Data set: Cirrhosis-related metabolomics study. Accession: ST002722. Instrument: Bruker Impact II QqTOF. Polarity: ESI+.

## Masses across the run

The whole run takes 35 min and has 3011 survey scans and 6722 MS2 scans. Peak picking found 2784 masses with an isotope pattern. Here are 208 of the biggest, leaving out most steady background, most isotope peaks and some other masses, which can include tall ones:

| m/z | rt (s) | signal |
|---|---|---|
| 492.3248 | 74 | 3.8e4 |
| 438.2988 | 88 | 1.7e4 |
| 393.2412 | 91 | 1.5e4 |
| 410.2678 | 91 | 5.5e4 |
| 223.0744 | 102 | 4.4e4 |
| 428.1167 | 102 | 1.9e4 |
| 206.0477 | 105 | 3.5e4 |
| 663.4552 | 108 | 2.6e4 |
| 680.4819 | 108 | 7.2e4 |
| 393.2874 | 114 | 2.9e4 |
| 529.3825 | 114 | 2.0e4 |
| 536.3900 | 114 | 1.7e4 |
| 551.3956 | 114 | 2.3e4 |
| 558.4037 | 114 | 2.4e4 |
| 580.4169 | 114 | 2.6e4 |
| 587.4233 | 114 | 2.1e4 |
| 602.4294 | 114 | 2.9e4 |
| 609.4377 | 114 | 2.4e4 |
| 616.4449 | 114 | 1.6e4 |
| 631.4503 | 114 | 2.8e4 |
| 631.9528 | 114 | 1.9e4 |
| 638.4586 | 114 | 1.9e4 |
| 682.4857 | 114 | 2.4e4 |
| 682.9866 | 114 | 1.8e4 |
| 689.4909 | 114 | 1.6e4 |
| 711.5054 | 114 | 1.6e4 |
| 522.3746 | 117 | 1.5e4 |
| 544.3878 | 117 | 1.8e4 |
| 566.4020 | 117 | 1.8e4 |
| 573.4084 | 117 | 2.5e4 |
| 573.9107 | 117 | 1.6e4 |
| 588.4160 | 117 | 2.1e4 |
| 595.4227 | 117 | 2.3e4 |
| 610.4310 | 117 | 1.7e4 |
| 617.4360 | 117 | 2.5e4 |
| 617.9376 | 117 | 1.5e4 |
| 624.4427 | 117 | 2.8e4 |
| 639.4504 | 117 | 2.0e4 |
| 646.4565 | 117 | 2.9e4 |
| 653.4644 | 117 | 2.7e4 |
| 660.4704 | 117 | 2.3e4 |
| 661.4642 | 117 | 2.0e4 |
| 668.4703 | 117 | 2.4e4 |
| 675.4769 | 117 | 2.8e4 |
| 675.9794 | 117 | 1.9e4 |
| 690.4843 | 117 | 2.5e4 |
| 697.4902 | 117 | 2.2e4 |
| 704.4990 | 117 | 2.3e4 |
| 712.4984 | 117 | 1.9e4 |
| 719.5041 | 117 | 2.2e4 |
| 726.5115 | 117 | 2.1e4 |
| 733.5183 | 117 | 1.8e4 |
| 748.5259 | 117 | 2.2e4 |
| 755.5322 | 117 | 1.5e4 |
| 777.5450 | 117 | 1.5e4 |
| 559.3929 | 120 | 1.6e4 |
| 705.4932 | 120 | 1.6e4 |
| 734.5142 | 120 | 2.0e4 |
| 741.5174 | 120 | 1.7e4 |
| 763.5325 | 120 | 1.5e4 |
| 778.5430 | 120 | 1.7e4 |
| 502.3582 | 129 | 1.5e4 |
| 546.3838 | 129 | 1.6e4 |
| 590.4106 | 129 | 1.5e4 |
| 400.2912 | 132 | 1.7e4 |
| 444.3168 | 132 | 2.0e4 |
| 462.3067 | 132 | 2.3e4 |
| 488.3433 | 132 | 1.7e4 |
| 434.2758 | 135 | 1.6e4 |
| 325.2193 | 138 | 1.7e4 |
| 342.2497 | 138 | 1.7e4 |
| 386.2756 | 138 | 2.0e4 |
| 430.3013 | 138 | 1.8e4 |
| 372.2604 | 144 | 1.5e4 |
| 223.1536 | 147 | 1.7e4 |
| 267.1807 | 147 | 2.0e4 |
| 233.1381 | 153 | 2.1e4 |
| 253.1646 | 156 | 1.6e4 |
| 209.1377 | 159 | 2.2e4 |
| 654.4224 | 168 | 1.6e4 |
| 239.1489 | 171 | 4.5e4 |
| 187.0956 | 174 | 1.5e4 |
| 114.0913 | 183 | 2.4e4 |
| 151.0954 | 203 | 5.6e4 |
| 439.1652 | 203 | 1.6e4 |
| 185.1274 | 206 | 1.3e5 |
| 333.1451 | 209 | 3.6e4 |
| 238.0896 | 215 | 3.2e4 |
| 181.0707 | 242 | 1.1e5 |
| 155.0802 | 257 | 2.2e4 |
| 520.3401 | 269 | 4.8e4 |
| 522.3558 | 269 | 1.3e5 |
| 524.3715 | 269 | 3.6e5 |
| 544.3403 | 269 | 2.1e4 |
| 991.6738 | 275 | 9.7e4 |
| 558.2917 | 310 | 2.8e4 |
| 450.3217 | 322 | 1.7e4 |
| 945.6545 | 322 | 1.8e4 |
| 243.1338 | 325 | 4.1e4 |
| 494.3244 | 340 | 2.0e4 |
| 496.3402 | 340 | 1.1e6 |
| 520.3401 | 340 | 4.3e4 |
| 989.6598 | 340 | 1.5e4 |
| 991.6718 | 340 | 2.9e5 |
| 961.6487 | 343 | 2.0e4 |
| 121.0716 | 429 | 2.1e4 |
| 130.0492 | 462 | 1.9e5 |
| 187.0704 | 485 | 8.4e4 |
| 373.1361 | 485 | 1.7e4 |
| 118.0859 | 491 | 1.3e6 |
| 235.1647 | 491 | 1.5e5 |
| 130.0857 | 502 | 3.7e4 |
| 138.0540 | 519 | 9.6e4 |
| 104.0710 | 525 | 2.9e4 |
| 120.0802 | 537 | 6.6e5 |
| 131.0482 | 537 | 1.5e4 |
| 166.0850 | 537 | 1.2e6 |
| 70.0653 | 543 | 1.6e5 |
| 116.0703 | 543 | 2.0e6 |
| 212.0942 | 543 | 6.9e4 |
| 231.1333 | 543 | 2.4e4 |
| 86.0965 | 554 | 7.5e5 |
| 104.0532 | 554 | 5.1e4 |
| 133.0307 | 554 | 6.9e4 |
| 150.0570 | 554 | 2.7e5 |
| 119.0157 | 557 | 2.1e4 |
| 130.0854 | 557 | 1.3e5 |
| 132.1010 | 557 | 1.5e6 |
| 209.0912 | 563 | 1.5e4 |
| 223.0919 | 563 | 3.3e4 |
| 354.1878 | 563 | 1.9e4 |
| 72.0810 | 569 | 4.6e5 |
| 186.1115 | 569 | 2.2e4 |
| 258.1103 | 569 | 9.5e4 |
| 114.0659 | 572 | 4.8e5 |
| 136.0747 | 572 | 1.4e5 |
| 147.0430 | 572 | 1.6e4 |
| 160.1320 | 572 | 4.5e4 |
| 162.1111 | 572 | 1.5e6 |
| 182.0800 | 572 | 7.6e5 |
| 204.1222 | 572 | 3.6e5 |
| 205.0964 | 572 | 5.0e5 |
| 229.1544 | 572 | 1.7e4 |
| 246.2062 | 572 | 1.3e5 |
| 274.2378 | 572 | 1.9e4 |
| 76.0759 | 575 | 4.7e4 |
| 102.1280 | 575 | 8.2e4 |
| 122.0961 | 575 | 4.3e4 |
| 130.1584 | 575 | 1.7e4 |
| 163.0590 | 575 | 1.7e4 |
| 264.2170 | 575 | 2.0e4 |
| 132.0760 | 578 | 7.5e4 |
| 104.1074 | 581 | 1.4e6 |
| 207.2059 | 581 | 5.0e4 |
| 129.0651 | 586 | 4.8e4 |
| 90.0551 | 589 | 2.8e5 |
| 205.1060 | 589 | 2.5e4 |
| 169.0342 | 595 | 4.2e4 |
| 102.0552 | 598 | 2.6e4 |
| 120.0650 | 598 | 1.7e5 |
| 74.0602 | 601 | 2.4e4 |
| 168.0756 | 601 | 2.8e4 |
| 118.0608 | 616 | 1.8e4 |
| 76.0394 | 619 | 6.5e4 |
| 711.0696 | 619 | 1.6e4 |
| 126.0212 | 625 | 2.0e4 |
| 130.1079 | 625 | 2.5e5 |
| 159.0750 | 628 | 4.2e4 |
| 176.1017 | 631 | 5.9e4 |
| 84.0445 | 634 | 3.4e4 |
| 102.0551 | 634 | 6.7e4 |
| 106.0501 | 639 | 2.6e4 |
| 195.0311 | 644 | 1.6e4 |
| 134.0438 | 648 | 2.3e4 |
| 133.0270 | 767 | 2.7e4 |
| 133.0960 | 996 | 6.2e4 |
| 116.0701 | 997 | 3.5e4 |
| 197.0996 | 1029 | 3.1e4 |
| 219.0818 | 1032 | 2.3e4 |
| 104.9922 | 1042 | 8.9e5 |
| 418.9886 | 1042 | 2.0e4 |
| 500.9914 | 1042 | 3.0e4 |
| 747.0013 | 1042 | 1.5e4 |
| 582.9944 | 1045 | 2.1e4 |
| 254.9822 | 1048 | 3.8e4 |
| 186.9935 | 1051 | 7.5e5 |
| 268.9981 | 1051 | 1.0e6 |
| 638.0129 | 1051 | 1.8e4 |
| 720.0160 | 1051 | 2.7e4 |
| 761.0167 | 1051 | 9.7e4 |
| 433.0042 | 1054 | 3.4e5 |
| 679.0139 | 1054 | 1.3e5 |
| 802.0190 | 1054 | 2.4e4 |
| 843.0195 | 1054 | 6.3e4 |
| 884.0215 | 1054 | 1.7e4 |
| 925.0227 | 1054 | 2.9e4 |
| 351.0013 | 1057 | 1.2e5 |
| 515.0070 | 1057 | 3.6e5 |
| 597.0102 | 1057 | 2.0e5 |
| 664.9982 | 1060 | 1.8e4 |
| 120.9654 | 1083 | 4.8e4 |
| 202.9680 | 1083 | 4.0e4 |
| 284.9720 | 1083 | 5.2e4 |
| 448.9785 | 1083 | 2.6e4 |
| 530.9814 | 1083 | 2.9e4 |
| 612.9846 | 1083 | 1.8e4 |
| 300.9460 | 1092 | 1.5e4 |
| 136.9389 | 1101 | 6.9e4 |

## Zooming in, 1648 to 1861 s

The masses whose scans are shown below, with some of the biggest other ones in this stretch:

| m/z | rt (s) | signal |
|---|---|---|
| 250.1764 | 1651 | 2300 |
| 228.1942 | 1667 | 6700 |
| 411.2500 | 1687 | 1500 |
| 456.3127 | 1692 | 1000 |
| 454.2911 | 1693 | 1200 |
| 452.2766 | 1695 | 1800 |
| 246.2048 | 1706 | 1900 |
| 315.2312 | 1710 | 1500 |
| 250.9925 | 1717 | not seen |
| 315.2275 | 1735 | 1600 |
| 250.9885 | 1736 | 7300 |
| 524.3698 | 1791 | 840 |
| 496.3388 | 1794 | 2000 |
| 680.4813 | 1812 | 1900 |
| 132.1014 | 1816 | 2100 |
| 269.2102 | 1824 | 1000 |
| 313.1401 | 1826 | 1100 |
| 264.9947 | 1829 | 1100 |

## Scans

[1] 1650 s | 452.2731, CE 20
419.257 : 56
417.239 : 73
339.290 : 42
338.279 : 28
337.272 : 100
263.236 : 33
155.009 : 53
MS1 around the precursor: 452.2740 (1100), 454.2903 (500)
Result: Tentative composition C21H43NO7P+.
Fragment ions:
- m/z 155.009 C3H8O5P+
- m/z 263.236 C18H31O+
- m/z 417.239 C21H38O6P+ (H2O + NH3 lost)

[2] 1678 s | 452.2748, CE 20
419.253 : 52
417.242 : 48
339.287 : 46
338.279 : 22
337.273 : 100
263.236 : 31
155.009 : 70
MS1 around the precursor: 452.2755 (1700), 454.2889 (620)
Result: Tentative composition C21H43NO7P+.
Fragment ions:
- m/z 155.009 C3H8O5P+
- m/z 263.236 C18H31O+
- m/z 417.242 C21H38O6P+ (H2O + NH3 lost)

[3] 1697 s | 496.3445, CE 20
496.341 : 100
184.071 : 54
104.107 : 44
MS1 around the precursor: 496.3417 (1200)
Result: Tentative composition C24H51NO7P+.
Fragment ions:
- m/z 104.107 C5H14NO+
- m/z 184.071 C5H15NO4P+
- m/z 496.341 precursor

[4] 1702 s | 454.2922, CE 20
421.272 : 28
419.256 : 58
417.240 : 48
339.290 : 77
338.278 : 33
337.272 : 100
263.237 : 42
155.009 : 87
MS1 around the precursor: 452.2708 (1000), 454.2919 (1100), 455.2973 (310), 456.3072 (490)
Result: Tentative composition C21H45NO7P+. This scan alone may not settle the call.
Fragment ions:
- m/z 155.009 C3H8O5P+
- m/z 263.237 C18H31O+
- m/z 419.256 C21H40O6P+ (H2O + NH3 lost)

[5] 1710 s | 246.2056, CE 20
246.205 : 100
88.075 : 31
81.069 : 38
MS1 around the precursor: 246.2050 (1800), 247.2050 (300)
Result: Ion formula C13H28NO3+; adduct and structure open. This scan alone may not settle the call.
Fragment ions:
- m/z 81.069 C6H9+
- m/z 88.075 C4H10NO+
- m/z 246.205 precursor
Possible structures for C13H27NO3 [M+H]+ (probability):
- N,N-bis(2-hydroxyethyl)nonanamide, CCCCCCCCC(=O)N(CCO)CCO, p=10%
- other, p=90%

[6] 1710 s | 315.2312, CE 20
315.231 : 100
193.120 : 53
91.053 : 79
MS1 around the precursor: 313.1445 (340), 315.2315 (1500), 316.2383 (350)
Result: Tentative composition C21H31O2+.
Fragment ions:
- m/z 91.053 C7H7+
- m/z 193.120 C12H17O2+
- m/z 315.231 precursor

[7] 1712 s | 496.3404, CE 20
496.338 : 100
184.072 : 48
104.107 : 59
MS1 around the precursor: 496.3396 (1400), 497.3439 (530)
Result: Ion formula C24H51NO7P+; adduct and structure open.
Fragment ions:
- m/z 104.107 C5H14NO+
- m/z 184.072 C5H15NO4P+
- m/z 496.338 precursor

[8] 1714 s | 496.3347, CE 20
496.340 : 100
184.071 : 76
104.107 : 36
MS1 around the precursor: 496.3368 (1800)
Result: Ion formula C24H51NO7P+; adduct and structure open.

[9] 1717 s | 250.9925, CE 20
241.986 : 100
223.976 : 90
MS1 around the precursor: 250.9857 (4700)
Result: Likely inorganic or metal-containing ion.

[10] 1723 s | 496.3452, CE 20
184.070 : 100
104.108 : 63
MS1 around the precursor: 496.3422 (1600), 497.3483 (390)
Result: Tentative composition C24H51NO7P+.

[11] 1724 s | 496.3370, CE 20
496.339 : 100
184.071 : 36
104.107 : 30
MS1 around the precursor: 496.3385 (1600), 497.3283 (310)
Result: Ion formula C24H51NO7P+; adduct and structure open.
Fragment ions:
- m/z 104.107 C5H14NO+
- m/z 184.071 C5H15NO4P+
- m/z 496.339 precursor

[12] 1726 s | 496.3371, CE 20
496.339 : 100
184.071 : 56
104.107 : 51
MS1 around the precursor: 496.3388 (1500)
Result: Ion formula C24H51NO7P+; adduct and structure open. Class: Glycerophospholipids.
Fragment ions:
- m/z 104.107 C5H14NO+
- m/z 184.071 C5H15NO4P+
- m/z 496.339 precursor

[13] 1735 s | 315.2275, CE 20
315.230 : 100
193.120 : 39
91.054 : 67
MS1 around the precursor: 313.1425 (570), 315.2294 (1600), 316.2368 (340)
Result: Tentative composition C21H31O2+.
Fragment ions:
- m/z 91.054 C7H7+
- m/z 193.120 C12H17O2+
- m/z 315.230 precursor

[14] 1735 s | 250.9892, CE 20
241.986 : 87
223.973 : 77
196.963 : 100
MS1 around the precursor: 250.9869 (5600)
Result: Likely inorganic or metal-containing ion.

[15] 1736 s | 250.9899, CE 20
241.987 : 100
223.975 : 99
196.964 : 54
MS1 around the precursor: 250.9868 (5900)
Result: Likely inorganic or metal-containing ion. This scan alone may not settle the call.

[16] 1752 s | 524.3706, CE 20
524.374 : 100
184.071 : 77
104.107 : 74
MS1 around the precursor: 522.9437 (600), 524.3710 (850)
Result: Ion formula C26H55NO7P+; adduct and structure open.
Fragment ions:
- m/z 104.107 C5H14NO+
- m/z 524.374 precursor

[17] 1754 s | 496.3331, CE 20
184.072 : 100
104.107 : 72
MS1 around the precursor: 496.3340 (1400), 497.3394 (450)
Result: Ion formula C24H51NO7P+; adduct and structure open.
Fragment ions:
- m/z 104.107 C5H14NO+
- m/z 184.072 C5H15NO4P+

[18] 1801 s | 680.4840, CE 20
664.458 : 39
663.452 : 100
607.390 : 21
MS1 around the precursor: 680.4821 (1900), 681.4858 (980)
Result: [M+NH4]+ of C42H63O4P; best candidate, uncertain: Tris(2,4-di-tert-butylphenyl)phosphate, CC(C)(C)c1ccc(OP(=O)(Oc2ccc(C(C)(C)C)cc2C(C)(C)C)Oc2ccc(C(C)(C)C)cc2C(C)(C)C)c(C(C)(C)C)c1.
Fragment ions:
- m/z 607.390 C38H56O4P+ (C4H11N lost)
- m/z 663.452 C42H64O4P+ (NH3 lost)
Possible structures for C42H63O4P [M+NH4]+ (probability):
- Tris(2,4-di-tert-butylphenyl)phosphate, CC(C)(C)c1ccc(OP(=O)(Oc2ccc(C(C)(C)C)cc2C(C)(C)C)Oc2ccc(C(C)(C)C)cc2C(C)(C)C)c(C(C)(C)C)c1, p=51%
- other, p=49%

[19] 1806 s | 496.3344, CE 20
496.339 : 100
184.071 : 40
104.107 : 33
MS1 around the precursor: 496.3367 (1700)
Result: Ion formula C24H51NO7P+; adduct and structure open.
Fragment ions:
- m/z 104.107 C5H14NO+
- m/z 496.339 precursor

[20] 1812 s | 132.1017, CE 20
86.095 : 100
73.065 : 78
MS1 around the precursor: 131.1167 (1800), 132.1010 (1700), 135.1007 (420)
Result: Ion C6H14NO2+, likely [M+H]+ of C6H13NO2; structure open.
Fragment ions:
- m/z 73.065 C4H9O+ (C2H5NO lost)
- m/z 86.095 C5H12N+ (CH2O2 lost)

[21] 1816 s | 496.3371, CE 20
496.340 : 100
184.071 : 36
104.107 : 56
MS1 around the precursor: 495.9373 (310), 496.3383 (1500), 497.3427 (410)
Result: Ion formula C24H51NO7P+; adduct and structure open.
Fragment ions:
- m/z 104.107 C5H14NO+
- m/z 496.340 precursor

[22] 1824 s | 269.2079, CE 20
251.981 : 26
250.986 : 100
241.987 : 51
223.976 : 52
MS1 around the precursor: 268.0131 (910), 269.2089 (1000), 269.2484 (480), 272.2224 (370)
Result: Likely inorganic or metal-containing ion. This scan alone may not settle the call.

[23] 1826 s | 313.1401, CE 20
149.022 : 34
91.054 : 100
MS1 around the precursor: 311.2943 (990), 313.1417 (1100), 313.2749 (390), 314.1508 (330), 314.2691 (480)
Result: [M+H]+ of C19H20O4; a weak lead is Benzyl butyl phthalate, CCCCOC(=O)c1ccccc1C(=O)OCc1ccccc1 or something close to it.
Fragment ions:
- m/z 91.054 C7H7+
- m/z 149.022 C8H5O3+

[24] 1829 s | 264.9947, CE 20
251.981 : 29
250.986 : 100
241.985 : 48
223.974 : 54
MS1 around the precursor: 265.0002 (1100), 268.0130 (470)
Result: Likely inorganic or metal-containing ion.

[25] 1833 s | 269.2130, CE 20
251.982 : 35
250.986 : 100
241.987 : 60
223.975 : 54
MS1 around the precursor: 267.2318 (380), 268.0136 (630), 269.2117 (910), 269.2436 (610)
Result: Likely inorganic or metal-containing ion.

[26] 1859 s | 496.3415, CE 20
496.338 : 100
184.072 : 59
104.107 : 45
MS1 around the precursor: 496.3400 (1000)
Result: Tentative composition C24H51NO7P+.
Fragment ions:
- m/z 104.107 C5H14NO+
- m/z 184.072 C5H15NO4P+
- m/z 496.338 precursor

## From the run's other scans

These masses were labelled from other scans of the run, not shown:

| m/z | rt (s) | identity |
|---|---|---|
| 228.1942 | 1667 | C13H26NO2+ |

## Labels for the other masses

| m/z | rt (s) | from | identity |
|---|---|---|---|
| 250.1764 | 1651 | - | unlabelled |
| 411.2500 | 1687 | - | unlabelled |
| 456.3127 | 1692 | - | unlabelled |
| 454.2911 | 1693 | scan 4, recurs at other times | tentatively C21H45NO7P+ (perhaps background, or a peak's tail) |
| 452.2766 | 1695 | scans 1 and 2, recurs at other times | tentatively C21H43NO7P+ (perhaps background, or a peak's tail) |
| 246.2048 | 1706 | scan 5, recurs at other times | probably C13H28NO3+ (perhaps background, or a peak's tail) |
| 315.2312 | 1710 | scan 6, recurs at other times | tentatively C21H31O2+ (perhaps background, or a peak's tail) |
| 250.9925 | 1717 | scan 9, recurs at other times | probably an inorganic or metal-containing ion (not in the survey scan, so doubtful) (perhaps background, or a peak's tail) |
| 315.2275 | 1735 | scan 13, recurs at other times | tentatively C21H31O2+ (perhaps background, or a peak's tail) |
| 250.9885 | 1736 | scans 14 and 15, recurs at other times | probably an inorganic or metal-containing ion (perhaps background, or a peak's tail) |
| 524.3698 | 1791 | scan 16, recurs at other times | C26H55NO7P+ (perhaps background, or a peak's tail) |
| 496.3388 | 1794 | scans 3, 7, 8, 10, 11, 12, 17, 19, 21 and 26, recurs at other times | tentatively C24H51NO7P+ (perhaps background, or a peak's tail) |
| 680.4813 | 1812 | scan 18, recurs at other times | tentatively Tris(2,4-di-tert-butylphenyl)phosphate, C42H63O4P [M+NH4]+, usually a lab contaminant (perhaps background, or a peak's tail) |
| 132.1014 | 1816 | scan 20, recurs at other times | probably C6H13NO2 [M+H]+ (perhaps background, or a peak's tail) |
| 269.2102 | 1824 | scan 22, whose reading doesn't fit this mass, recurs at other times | unlabelled (perhaps background, or a peak's tail) |
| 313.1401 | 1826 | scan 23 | tentatively Benzyl butyl phthalate or an isomer, C19H20O4 [M+H]+, usually a lab contaminant |
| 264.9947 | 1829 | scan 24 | probably an inorganic or metal-containing ion |